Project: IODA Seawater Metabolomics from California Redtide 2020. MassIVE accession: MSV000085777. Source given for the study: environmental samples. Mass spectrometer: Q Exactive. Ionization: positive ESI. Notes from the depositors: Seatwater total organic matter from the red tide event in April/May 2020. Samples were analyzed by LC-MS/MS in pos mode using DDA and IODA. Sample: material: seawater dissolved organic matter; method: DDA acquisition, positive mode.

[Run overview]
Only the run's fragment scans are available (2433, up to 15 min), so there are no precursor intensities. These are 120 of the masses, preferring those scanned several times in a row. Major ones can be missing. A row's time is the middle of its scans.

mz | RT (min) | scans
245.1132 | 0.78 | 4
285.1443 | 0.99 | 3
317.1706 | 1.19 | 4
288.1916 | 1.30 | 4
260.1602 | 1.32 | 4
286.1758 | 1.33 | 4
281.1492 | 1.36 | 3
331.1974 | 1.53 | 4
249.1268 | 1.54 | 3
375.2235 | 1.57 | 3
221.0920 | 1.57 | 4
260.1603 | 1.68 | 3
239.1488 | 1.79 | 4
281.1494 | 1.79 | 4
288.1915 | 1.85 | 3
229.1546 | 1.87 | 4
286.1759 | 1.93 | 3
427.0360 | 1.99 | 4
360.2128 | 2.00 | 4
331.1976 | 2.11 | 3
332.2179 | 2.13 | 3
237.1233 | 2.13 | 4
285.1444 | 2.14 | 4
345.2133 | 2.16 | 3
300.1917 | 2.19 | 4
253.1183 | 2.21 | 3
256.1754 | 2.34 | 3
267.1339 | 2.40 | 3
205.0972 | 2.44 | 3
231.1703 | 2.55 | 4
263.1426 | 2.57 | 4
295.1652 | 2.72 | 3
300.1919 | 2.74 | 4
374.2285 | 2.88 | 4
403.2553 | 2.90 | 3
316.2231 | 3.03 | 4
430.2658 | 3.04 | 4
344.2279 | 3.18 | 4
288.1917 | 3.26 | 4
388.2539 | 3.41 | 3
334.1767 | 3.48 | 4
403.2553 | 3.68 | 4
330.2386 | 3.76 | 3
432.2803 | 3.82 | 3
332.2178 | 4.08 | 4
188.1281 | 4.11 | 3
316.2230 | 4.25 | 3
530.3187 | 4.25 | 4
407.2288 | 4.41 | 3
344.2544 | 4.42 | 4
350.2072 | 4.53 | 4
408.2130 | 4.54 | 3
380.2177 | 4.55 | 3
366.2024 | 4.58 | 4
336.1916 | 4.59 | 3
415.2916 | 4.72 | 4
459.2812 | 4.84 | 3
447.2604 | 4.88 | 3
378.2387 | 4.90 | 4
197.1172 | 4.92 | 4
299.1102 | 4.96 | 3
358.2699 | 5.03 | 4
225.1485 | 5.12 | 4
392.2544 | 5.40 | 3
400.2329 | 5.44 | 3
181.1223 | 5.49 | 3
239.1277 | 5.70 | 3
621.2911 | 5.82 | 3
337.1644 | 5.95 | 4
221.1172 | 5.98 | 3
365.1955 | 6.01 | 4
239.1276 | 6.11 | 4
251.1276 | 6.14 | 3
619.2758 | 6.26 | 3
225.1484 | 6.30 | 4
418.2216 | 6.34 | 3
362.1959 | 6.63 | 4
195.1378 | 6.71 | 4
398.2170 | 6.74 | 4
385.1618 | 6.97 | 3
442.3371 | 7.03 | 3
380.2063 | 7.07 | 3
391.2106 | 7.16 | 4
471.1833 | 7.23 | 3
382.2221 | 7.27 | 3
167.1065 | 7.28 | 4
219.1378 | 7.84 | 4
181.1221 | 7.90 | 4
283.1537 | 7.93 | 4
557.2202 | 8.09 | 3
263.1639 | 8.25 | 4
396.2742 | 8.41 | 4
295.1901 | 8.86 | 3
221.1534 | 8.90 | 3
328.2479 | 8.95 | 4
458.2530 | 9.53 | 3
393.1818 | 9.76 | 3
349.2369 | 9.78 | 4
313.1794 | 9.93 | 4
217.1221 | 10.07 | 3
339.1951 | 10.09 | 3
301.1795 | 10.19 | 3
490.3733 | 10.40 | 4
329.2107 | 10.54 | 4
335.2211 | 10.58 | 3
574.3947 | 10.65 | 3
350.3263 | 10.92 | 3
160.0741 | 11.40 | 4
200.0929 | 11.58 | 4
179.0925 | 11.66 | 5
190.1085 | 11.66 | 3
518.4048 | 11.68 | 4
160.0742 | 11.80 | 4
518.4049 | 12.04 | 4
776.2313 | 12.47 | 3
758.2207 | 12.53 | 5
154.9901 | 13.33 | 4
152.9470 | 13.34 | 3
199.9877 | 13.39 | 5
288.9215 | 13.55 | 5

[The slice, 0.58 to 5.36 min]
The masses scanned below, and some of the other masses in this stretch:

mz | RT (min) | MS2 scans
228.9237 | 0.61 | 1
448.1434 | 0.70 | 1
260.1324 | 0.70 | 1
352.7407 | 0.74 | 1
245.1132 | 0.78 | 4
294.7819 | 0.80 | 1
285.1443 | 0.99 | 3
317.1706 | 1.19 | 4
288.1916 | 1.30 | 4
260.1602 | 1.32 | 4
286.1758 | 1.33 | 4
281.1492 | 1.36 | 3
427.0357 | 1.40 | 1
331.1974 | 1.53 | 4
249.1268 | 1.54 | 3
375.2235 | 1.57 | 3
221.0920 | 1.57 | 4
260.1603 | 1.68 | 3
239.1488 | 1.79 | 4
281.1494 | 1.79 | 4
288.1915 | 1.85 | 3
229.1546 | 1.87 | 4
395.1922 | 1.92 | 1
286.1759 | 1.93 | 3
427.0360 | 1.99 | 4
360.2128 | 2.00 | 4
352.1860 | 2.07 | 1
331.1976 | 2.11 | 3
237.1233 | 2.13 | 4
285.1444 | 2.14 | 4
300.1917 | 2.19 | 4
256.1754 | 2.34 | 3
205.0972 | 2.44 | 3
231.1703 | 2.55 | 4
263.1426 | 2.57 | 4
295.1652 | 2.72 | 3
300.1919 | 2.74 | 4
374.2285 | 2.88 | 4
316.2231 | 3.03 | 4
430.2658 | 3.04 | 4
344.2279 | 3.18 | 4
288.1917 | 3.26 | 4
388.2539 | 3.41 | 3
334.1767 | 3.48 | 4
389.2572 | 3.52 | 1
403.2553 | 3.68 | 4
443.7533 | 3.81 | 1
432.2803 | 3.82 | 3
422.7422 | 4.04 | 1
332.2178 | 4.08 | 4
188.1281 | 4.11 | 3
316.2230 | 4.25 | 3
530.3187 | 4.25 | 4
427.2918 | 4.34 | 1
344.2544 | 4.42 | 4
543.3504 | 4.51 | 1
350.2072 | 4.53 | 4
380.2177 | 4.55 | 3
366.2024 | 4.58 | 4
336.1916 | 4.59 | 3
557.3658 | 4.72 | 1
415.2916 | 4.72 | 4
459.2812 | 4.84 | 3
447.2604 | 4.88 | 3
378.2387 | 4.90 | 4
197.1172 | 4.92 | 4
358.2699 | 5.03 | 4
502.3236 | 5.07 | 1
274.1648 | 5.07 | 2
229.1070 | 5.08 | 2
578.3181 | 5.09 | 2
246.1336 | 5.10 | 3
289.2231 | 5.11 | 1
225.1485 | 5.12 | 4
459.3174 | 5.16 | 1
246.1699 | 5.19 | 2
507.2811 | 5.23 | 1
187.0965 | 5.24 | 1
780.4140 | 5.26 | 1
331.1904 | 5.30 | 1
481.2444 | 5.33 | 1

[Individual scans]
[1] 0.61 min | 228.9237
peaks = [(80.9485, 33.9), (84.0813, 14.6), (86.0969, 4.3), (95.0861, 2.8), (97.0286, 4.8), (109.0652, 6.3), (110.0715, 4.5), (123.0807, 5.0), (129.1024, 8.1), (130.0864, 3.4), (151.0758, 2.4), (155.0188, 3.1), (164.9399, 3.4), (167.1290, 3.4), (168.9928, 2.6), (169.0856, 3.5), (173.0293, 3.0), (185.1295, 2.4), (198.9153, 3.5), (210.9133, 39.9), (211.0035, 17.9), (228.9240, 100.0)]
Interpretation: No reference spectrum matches. No formula scored well. Mass differences fit H2O to 210.9133.

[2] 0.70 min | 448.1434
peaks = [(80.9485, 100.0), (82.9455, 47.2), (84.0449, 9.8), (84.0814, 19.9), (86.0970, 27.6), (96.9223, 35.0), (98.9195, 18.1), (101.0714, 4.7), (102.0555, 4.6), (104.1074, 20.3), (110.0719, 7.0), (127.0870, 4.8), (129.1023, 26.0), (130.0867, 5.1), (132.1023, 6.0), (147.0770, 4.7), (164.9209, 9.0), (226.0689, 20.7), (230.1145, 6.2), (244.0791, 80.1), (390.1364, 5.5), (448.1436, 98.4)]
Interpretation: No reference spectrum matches. No formula scored well. By mass alone: 132.1023 C6H14NO2+, 130.0867 C6H12NO2+, 129.1023 C6H13N2O+, 104.1074 C5H14NO+, 86.0970 C5H12N+, 84.0814 C5H10N+, 84.0449 C4H6NO+.

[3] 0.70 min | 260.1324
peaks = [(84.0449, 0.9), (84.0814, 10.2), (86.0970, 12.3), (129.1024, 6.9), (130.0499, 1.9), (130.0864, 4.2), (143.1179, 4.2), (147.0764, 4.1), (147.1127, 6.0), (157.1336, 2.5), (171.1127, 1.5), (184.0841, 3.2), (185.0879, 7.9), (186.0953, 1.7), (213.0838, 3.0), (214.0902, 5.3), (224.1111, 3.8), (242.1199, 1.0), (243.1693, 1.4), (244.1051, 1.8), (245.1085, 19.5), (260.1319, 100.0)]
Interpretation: Likely formula C11H18N2O5 ([M+H]+, ion C11H19N2O5+). The selected precursor is its M+1 isotope peak. (p = 0.90)

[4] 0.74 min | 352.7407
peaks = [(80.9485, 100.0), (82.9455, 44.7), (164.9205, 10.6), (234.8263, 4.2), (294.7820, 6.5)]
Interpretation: Reads as inorganic or metal-containing ion. (p = 0.80)

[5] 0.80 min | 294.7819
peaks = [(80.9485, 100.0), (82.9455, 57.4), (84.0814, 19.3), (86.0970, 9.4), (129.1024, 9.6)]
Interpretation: Reads as inorganic or metal-containing ion. (p = 0.80)

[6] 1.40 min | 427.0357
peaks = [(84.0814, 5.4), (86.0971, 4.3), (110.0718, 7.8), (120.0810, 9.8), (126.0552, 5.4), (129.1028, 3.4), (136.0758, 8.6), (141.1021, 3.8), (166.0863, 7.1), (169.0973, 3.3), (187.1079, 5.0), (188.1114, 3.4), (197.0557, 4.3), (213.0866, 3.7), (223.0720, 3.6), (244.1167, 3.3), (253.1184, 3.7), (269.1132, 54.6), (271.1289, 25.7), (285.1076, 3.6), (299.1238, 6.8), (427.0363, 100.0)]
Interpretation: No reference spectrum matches. No formula scored well. By mass alone: 169.0973 C8H13N2O2+, 141.1021 C7H13N2O+, 136.0758 C8H10NO+, 129.1028 C6H13N2O+, 126.0552 C6H8NO2+, 120.0810 C8H10N+, 86.0971 C5H12N+, 84.0814 C5H10N+.

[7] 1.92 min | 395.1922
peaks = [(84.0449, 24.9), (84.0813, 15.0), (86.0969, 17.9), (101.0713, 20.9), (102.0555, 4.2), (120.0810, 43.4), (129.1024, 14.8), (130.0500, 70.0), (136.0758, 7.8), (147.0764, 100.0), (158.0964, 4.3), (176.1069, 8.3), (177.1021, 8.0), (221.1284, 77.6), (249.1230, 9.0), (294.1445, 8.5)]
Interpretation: Tentatively Thr-Phe-Gln, CC(O)C(N)C(=O)NC(Cc1ccccc1)C(=O)NC(CCC(N)=O)C(=O)O or a related isomer (C18H26N4O6, [M+H]+). (p = 0.63). Class: Polypeptides.
Annotated peaks:
  294.1445 C14H20N3O4+
  249.1230 C13H17N2O3+
  221.1284 C12H17N2O2+
  177.1021 C10H13N2O+
  176.1069 C11H14NO+
  158.0964 C11H12N+
  147.0764 C5H11N2O3+
  136.0758 C8H10NO+
  130.0500 C5H8NO3+
  129.1024 C6H13N2O+
  120.0810 C8H10N+
  102.0555 C4H8NO2+
  101.0713 C4H9N2O+
  86.0969 C5H12N+
  84.0813 C5H10N+
  84.0449 C4H6NO+

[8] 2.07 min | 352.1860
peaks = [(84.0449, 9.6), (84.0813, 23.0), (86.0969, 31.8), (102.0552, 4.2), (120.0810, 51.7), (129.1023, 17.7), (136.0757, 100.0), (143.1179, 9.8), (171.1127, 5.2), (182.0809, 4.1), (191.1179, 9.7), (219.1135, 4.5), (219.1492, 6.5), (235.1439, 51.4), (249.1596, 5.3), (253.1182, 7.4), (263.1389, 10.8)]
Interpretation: Tentatively Tyr-Val-Ala, CC(NC(=O)C(NC(=O)C(N)Cc1ccc(O)cc1)C(C)C)C(=O)O or a related isomer (C17H25N3O5, [M+H]+). (p = 0.52).
Annotated peaks:
  263.1389 C14H19N2O3+
  253.1182 C12H17N2O4+
  249.1596 C14H21N2O2+
  235.1439 C13H19N2O2+
  219.1492 C13H19N2O+
  219.1135 C12H15N2O2+
  191.1179 C11H15N2O+
  182.0809 C9H12NO3+
  171.1127 C8H15N2O2+
  143.1179 C7H15N2O+
  136.0757 C8H10NO+
  129.1023 C6H13N2O+
  120.0810 C8H10N+
  102.0552 C4H8NO2+
  86.0969 C5H12N+
  84.0813 C5H10N+
  84.0449 C4H6NO+
Candidates for C17H25N3O5 [M+H]+, with the chance of each:
  Tyr-Val-Ala, CC(NC(=O)C(NC(=O)C(N)Cc1ccc(O)cc1)C(C)C)C(=O)O (0.13)
  Tyr-Ala-Val, CC(NC(=O)C(N)Cc1ccc(O)cc1)C(=O)NC(C(=O)O)C(C)C (0.12)
  Val-Tyr-Ala, CC(NC(=O)C(Cc1ccc(O)cc1)NC(=O)C(N)C(C)C)C(=O)O (0.03)
  none of these (0.72)

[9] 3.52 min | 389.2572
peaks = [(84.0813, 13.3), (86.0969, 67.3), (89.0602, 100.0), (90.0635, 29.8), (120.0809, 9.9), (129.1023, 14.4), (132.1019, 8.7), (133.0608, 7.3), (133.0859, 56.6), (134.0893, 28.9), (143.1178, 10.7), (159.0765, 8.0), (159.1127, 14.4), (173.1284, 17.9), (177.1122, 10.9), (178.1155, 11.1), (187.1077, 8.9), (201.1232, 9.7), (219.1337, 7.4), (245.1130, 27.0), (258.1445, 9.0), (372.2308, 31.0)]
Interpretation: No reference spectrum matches. No formula scored well. Mass differences fit NH3 to 372.2308. By mass alone: 173.1284 C8H17N2O2+, 159.1127 C7H15N2O2+, 159.0765 C6H11N2O3+, 143.1178 C7H15N2O+, 133.0859 C6H13O3+, 132.1019 C6H14NO2+, 129.1023 C6H13N2O+, 120.0809 C8H10N+, 89.0602 C4H9O2+, 86.0969 C5H12N+, 84.0813 C5H10N+.

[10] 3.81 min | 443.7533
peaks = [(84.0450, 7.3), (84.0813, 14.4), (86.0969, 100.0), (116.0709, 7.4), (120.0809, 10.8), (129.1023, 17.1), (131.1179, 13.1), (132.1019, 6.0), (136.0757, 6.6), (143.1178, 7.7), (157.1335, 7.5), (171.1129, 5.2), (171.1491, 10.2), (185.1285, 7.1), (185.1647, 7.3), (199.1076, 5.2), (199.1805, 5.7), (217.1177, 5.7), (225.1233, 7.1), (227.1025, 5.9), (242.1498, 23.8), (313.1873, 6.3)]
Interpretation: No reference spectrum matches. No formula scored well. By mass alone: 171.1491 C9H19N2O+, 171.1129 C8H15N2O2+, 157.1335 C8H17N2O+, 143.1178 C7H15N2O+, 136.0757 C8H10NO+, 132.1019 C6H14NO2+, 131.1179 C6H15N2O+, 129.1023 C6H13N2O+, 120.0809 C8H10N+, 116.0709 C5H10NO2+, 86.0969 C5H12N+, 84.0813 C5H10N+, 84.0450 C4H6NO+.

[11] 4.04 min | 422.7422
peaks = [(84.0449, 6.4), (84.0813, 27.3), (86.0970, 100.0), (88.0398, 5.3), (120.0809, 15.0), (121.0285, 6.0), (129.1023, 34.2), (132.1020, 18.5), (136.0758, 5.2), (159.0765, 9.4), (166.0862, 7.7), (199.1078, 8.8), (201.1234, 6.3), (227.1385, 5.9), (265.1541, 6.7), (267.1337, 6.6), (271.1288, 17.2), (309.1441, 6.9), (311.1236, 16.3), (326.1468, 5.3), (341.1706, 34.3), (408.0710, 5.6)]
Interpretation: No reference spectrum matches. No formula scored well. By mass alone: 159.0765 C6H11N2O3+, 136.0758 C8H10NO+, 132.1020 C6H14NO2+, 129.1023 C6H13N2O+, 120.0809 C8H10N+, 88.0398 C3H6NO2+, 86.0970 C5H12N+, 84.0813 C5H10N+, 84.0449 C4H6NO+.

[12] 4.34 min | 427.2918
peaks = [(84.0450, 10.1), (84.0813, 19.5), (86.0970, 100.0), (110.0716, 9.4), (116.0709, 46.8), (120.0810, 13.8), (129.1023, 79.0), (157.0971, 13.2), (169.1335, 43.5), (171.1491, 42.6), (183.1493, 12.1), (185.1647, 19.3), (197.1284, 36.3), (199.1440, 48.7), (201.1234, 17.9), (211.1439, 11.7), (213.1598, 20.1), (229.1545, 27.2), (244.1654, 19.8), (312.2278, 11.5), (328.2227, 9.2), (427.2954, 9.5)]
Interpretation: Likely formula C21H38N4O5 ([M+H]+, ion C21H39N4O5+). A better scan would help confirm this. (p = 0.87).
Annotated peaks:
  427.2954 C21H39N4O5+ (precursor)
  328.2227 C16H30N3O4+
  312.2278 C16H30N3O3+
  244.1654 C11H22N3O3+
  229.1545 C11H21N2O3+
  213.1598 C11H21N2O2+
  211.1439 C11H19N2O2+
  201.1234 C9H17N2O3+
  199.1440 C10H19N2O2+
  197.1284 C10H17N2O2+
  185.1647 C10H21N2O+
  183.1493 C10H19N2O+
  171.1491 C9H19N2O+
  169.1335 C9H17N2O+
  157.0971 C7H13N2O2+
  129.1023 C6H13N2O+
  120.0810 C8H10N+
  116.0709 C5H10NO2+
  110.0716 C5H8N3+
  86.0970 C5H12N+
  84.0813 C5H10N+
  84.0450 C4H6NO+

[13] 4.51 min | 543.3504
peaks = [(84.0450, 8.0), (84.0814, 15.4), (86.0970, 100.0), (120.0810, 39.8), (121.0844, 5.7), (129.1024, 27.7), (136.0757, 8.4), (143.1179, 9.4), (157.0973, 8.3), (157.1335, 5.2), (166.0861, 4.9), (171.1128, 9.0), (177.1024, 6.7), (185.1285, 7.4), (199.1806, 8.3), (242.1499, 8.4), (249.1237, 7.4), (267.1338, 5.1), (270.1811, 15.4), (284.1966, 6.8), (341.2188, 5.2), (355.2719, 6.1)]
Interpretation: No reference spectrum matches. No formula scored well. By mass alone: 171.1128 C8H15N2O2+, 157.1335 C8H17N2O+, 157.0973 C7H13N2O2+, 143.1179 C7H15N2O+, 136.0757 C8H10NO+, 129.1024 C6H13N2O+, 120.0810 C8H10N+, 86.0970 C5H12N+, 84.0814 C5H10N+, 84.0450 C4H6NO+.

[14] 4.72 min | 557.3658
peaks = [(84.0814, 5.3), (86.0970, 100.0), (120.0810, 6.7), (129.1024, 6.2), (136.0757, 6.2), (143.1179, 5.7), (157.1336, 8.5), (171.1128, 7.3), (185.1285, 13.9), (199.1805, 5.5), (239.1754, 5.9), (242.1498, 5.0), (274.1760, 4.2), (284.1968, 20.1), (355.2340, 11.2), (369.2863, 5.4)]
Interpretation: Likely formula C26H48N6O7 ([M+H]+, ion C26H49N6O7+). (p = 0.94).
Annotated peaks:
  369.2863 C19H37N4O3+
  355.2340 C17H31N4O4+
  284.1968 C14H26N3O3+
  274.1760 C12H24N3O4+
  242.1498 C11H20N3O3+
  239.1754 C13H23N2O2+
  199.1805 C11H23N2O+
  185.1285 C9H17N2O2+
  171.1128 C8H15N2O2+
  157.1336 C8H17N2O+
  143.1179 C7H15N2O+
  136.0757 C8H10NO+
  129.1024 C6H13N2O+
  120.0810 C8H10N+
  86.0970 C5H12N+
  84.0814 C5H10N+

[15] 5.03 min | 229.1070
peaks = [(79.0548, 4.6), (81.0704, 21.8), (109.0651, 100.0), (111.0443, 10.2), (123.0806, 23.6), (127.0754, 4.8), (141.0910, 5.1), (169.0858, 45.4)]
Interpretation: Likely formula C11H16O5 ([M+H]+, ion C11H17O5+). (p = 0.96).
Annotated peaks:
  169.0858 C9H13O3+
  141.0910 C8H13O2+
  127.0754 C7H11O2+
  123.0806 C8H11O+
  111.0443 C6H7O2+
  109.0651 C7H9O+
  81.0704 C6H9+
  79.0548 C6H7+

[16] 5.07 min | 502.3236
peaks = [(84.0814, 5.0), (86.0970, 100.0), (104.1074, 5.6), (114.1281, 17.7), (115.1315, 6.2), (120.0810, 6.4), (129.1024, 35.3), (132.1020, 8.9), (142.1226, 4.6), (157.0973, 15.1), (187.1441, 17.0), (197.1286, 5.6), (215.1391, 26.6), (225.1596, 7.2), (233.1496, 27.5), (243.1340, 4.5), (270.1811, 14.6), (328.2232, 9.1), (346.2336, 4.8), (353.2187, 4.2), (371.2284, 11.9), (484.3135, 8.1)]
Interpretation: Likely formula C23H43N5O7 ([M+H]+, ion C23H44N5O7+). (p = 0.92). Class: Carboxylic acids and derivatives.
Annotated peaks:
  484.3135 C23H42N5O6+
  371.2284 C17H31N4O5+
  353.2187 C17H29N4O4+
  346.2336 C16H32N3O5+
  328.2232 C16H30N3O4+
  270.1811 C13H24N3O3+
  243.1340 C11H19N2O4+
  233.1496 C10H21N2O4+
  225.1596 C12H21N2O2+
  215.1391 C10H19N2O3+
  197.1286 C10H17N2O2+
  187.1441 C9H19N2O2+
  157.0973 C7H13N2O2+
  142.1226 C8H16NO+
  132.1020 C6H14NO2+
  129.1024 C6H13N2O+
  120.0810 C8H10N+
  114.1281 C7H16N+
  104.1074 C5H14NO+
  86.0970 C5H12N+
  84.0814 C5H10N+

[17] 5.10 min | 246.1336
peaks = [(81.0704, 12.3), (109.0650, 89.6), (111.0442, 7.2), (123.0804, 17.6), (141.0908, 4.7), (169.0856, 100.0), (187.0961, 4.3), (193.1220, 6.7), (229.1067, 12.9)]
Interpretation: Elutes with scan 15, and together they fit one molecule, C11H16O5, as [M+H]+ there and [M+NH4]+ here. So this ion is probably C11H20NO5+.
Annotated peaks:
  229.1067 C11H17O5+
  187.0961 C9H15O4+
  169.0856 C9H13O3+
  141.0908 C8H13O2+
  123.0804 C8H11O+
  111.0442 C6H7O2+
  109.0650 C7H9O+
  81.0704 C6H9+

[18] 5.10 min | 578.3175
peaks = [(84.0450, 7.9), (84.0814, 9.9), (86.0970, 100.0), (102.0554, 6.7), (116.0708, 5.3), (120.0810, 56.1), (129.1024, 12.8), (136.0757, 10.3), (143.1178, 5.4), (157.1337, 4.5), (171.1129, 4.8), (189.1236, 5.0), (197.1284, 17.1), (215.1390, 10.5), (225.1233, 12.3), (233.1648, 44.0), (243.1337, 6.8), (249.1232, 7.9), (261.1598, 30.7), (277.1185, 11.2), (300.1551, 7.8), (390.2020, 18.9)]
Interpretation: Likely formula C28H43N5O8 ([M+H]+, ion C28H44N5O8+). (p = 0.98). Class: Polypeptides.
Annotated peaks:
  390.2020 C20H28N3O5+
  300.1551 C13H22N3O5+
  277.1185 C14H17N2O4+
  261.1598 C15H21N2O2+
  249.1232 C13H17N2O3+
  243.1337 C11H19N2O4+
  233.1648 C14H21N2O+
  225.1233 C11H17N2O3+
  215.1390 C10H19N2O3+
  197.1284 C10H17N2O2+
  189.1236 C8H17N2O3+
  171.1129 C8H15N2O2+
  157.1337 C8H17N2O+
  143.1178 C7H15N2O+
  136.0757 C8H10NO+
  129.1024 C6H13N2O+
  120.0810 C8H10N+
  116.0708 C5H10NO2+
  102.0554 C4H8NO2+
  86.0970 C5H12N+
  84.0814 C5H10N+
  84.0450 C4H6NO+

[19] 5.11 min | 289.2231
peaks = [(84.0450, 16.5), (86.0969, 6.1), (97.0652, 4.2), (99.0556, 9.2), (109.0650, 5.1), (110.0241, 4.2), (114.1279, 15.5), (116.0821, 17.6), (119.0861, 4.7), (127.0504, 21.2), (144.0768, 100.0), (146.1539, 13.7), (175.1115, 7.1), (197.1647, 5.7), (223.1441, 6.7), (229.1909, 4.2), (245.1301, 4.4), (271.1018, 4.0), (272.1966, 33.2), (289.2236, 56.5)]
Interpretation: Formula only (level 4): C13H28N4O3, [M+H]+.
Annotated peaks:
  289.2236 C13H29N4O3+ (precursor)
  272.1966 C13H26N3O3+
  229.1909 C12H25N2O2+
  197.1647 C11H21N2O+
  146.1539 C8H20NO+
  144.0768 C5H10N3O2+
  127.0504 C5H7N2O2+
  119.0861 C9H11+
  116.0821 C4H10N3O+
  114.1279 C7H16N+
  110.0241 C5H4NO2+
  109.0650 C7H9O+
  99.0556 C4H7N2O+
  97.0652 C6H9O+
  86.0969 C5H12N+
  84.0450 C4H6NO+

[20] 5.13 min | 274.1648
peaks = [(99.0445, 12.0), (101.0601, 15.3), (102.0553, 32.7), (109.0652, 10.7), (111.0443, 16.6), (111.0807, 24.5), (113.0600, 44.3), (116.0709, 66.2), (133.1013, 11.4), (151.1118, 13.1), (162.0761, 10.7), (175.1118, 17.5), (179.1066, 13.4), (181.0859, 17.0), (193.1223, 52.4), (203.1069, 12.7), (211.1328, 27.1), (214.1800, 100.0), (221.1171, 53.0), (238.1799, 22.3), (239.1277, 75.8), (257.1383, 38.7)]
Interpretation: The ion is C13H24NO5+. (p = 0.94).
Annotated peaks:
  257.1383 C13H21O5+
  239.1277 C13H19O4+
  221.1171 C13H17O3+
  211.1328 C12H19O3+
  203.1069 C13H15O2+
  193.1223 C12H17O2+
  181.0859 C10H13O3+
  179.1066 C11H15O2+
  175.1118 C12H15O+
  162.0761 C6H12NO4+
  151.1118 C10H15O+
  133.1013 C10H13+
  113.0600 C6H9O2+
  111.0807 C7H11O+
  111.0443 C6H7O2+
  109.0652 C7H9O+
  101.0601 C5H9O2+
  99.0445 C5H7O2+

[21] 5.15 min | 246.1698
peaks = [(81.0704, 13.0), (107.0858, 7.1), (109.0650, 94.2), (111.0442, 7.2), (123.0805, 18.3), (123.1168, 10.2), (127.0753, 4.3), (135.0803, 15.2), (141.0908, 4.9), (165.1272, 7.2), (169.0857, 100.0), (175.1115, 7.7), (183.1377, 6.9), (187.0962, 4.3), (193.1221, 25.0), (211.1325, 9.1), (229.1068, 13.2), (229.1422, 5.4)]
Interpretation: The ion is C12H24NO4+. (p = 1.00).
Annotated peaks:
  211.1325 C12H19O3+
  193.1221 C12H17O2+
  187.0962 C9H15O4+
  183.1377 C11H19O2+
  175.1115 C12H15O+
  169.0857 C9H13O3+
  165.1272 C11H17O+
  141.0908 C8H13O2+
  135.0803 C9H11O+
  127.0753 C7H11O2+
  123.1168 C9H15+
  123.0805 C8H11O+
  111.0442 C6H7O2+
  109.0650 C7H9O+
  107.0858 C8H11+
  81.0704 C6H9+

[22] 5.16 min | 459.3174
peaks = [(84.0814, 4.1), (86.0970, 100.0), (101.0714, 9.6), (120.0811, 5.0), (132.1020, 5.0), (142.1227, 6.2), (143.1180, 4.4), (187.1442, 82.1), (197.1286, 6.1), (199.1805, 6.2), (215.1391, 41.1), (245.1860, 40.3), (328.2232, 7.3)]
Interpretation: Likely formula C22H42N4O6 ([M+H]+, ion C22H43N4O6+). (p = 1.00).
Annotated peaks:
  328.2232 C16H30N3O4+
  245.1860 C12H25N2O3+
  215.1391 C10H19N2O3+
  199.1805 C11H23N2O+
  197.1286 C10H17N2O2+
  187.1442 C9H19N2O2+
  143.1180 C7H15N2O+
  142.1227 C8H16NO+
  132.1020 C6H14NO2+
  120.0811 C8H10N+
  101.0714 C4H9N2O+
  86.0970 C5H12N+
  84.0814 C5H10N+

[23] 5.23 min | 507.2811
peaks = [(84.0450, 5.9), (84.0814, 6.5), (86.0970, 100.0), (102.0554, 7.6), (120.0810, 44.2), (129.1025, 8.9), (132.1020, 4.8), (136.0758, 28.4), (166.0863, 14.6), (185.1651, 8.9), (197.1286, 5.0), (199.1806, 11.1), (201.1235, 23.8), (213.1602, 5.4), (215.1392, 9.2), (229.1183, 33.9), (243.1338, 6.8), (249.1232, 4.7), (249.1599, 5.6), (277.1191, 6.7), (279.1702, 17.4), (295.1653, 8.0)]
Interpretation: Likely formula C25H38N4O7 ([M+H]+, ion C25H39N4O7+). (p = 0.97).
Annotated peaks:
  295.1653 C15H23N2O4+
  279.1702 C15H23N2O3+
  277.1191 C14H17N2O4+
  249.1599 C14H21N2O2+
  249.1232 C13H17N2O3+
  243.1338 C11H19N2O4+
  229.1183 C10H17N2O4+
  215.1392 C10H19N2O3+
  213.1602 C11H21N2O2+
  201.1235 C9H17N2O3+
  199.1806 C11H23N2O+
  197.1286 C10H17N2O2+
  185.1651 C10H21N2O+
  166.0863 C9H12NO2+
  136.0758 C8H10NO+
  132.1020 C6H14NO2+
  129.1025 C6H13N2O+
  120.0810 C8H10N+
  102.0554 C4H8NO2+
  86.0970 C5H12N+
  84.0814 C5H10N+
  84.0450 C4H6NO+

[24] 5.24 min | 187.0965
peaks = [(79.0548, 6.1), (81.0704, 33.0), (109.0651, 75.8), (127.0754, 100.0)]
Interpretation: Likely formula C9H14O4 ([M+H]+, ion C9H15O4+). (p = 0.95).
Annotated peaks:
  127.0754 C7H11O2+
  109.0651 C7H9O+
  81.0704 C6H9+
  79.0548 C6H7+

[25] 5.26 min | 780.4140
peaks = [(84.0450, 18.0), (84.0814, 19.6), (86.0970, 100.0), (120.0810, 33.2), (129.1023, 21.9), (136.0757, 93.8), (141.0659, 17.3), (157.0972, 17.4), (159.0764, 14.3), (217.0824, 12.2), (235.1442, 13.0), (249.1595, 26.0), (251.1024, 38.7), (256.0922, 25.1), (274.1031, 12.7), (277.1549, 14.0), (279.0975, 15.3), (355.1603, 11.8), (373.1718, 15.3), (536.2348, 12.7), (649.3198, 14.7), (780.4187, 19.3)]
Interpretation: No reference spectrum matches. No formula scored well. By mass alone: 159.0764 C6H11N2O3+, 157.0972 C7H13N2O2+, 141.0659 C6H9N2O2+, 136.0757 C8H10NO+, 129.1023 C6H13N2O+, 120.0810 C8H10N+, 86.0970 C5H12N+, 84.0814 C5H10N+, 84.0450 C4H6NO+.

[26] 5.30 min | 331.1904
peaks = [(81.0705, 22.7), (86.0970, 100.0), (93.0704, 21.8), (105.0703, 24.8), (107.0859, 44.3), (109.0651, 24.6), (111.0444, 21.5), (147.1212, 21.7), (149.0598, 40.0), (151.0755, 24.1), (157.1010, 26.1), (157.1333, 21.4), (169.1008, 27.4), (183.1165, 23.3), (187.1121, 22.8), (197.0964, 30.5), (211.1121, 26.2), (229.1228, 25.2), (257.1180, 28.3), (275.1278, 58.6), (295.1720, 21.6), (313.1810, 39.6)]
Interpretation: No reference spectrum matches. No formula scored well. Mass differences fit H2O to 313.1810, C4H8 to 275.1278. By mass alone: 169.1008 C13H13+, 157.1010 C12H13+, 111.0444 C6H7O2+, 109.0651 C7H9O+, 107.0859 C8H11+, 105.0703 C8H9+, 93.0704 C7H9+, 86.0970 C5H12N+, 81.0705 C6H9+.

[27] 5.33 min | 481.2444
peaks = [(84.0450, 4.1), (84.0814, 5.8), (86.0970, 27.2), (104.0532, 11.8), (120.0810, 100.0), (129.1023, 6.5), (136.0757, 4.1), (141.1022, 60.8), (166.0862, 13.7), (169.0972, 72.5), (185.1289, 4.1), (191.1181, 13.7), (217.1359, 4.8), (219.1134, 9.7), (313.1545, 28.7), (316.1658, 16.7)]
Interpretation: Likely formula C26H32N4O5 ([M+H]+, ion C26H33N4O5+). (p = 0.99). Class: Polypeptides.
Annotated peaks:
  316.1658 C17H22N3O3+
  313.1545 C18H21N2O3+
  219.1134 C12H15N2O2+
  191.1181 C11H15N2O+
  185.1289 C9H17N2O2+
  169.0972 C8H13N2O2+
  166.0862 C9H12NO2+
  141.1022 C7H13N2O+
  136.0757 C8H10NO+
  129.1023 C6H13N2O+
  120.0810 C8H10N+
  86.0970 C5H12N+
  84.0814 C5H10N+
  84.0450 C4H6NO+
Candidates for C26H32N4O5 [M+H]+, with the chance of each:
  CC(NC(=O)C1CCCN1)C(=O)NC(Cc1ccccc1)C(=O)NC(Cc1ccccc1)C(=O)O (in silico) (0.22)
  none of these (0.78)

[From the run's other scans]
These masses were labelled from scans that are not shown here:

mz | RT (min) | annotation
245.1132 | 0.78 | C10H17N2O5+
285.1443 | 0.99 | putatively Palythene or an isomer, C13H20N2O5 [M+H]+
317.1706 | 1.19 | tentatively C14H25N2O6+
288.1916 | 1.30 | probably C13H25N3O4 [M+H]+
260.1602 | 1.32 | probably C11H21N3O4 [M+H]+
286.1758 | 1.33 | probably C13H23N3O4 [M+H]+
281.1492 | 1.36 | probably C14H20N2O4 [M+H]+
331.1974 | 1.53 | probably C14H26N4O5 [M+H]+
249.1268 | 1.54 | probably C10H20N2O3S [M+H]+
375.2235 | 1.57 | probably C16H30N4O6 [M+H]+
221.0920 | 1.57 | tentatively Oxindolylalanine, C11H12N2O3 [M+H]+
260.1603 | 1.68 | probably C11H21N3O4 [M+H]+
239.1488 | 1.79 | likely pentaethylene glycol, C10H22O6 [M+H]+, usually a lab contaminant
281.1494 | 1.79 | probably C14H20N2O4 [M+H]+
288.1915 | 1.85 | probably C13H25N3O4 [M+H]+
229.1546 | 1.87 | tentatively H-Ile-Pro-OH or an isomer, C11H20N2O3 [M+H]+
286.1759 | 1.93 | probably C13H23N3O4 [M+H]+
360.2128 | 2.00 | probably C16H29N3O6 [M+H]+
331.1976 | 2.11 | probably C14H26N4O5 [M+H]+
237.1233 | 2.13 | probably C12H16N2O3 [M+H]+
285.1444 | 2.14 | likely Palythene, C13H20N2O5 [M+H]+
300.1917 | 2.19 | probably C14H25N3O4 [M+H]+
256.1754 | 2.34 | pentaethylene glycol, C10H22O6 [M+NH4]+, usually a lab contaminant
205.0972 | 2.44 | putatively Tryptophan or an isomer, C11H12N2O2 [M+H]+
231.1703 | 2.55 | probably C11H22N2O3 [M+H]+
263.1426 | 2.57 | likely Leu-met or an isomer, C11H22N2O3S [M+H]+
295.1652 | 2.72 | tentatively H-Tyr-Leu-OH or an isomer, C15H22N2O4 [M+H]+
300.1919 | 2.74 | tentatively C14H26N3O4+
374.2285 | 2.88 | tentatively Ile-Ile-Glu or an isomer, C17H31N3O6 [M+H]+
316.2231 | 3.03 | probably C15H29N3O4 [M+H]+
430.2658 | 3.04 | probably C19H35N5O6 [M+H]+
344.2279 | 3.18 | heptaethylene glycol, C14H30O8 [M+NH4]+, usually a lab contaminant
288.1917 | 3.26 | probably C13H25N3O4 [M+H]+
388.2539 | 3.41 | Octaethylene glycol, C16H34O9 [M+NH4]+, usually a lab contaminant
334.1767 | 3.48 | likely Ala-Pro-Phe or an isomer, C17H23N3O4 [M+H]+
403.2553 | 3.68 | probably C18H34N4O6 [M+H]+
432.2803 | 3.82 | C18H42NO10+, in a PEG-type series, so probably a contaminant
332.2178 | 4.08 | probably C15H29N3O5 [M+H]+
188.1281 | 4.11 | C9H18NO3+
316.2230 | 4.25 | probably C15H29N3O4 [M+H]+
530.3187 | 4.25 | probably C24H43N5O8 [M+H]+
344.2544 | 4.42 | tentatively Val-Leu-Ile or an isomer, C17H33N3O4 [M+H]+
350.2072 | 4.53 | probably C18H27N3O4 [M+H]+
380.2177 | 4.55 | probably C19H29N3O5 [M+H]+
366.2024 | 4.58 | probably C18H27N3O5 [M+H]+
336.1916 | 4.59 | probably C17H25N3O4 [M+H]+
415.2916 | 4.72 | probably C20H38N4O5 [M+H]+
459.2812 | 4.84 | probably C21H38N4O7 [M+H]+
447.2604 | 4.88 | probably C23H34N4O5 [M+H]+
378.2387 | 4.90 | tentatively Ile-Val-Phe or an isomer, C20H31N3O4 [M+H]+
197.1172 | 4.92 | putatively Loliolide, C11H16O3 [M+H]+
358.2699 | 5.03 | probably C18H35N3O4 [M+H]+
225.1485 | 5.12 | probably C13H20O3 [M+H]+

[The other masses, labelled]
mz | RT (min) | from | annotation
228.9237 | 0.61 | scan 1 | unassigned
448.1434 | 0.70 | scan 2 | unassigned
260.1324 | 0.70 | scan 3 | perhaps an isotope peak of C11H19N2O5+
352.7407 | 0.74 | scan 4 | probably an inorganic or metal-containing ion
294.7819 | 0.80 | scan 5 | probably an inorganic or metal-containing ion
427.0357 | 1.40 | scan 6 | unassigned
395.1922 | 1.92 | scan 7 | tentatively Thr-Phe-Gln or an isomer, C18H26N4O6 [M+H]+
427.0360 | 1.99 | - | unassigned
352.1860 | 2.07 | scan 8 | tentatively Tyr-Val-Ala or an isomer, C17H25N3O5 [M+H]+
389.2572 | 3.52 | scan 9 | unassigned
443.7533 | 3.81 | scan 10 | unassigned
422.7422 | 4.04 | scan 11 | unassigned
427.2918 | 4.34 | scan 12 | probably C21H38N4O5 [M+H]+
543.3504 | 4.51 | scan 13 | unassigned
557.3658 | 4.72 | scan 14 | probably C26H48N6O7 [M+H]+
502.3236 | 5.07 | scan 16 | probably C23H43N5O7 [M+H]+
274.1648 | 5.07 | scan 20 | C13H24NO5+
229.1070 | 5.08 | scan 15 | probably C11H16O5 [M+H]+
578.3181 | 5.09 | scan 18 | probably C28H43N5O8 [M+H]+
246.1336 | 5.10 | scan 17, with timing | probably [M+NH4]+ of the molecule that gives 229.1070 (C11H16O5)
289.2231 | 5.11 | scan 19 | probably C13H28N4O3 [M+H]+
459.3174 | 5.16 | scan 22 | probably C22H42N4O6 [M+H]+
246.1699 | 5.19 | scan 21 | C12H24NO4+
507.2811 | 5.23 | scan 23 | probably C25H38N4O7 [M+H]+
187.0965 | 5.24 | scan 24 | probably C9H14O4 [M+H]+
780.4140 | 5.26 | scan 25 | unassigned
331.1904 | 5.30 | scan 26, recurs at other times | unassigned (perhaps background, or a peak's tail)
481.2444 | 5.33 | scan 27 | probably C26H32N4O5 [M+H]+

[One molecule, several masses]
- At 5.08 min, 2 masses probably come from one molecule, C11H16O5: 229.1070 [M+H]+ and 246.1336 [M+NH4]+.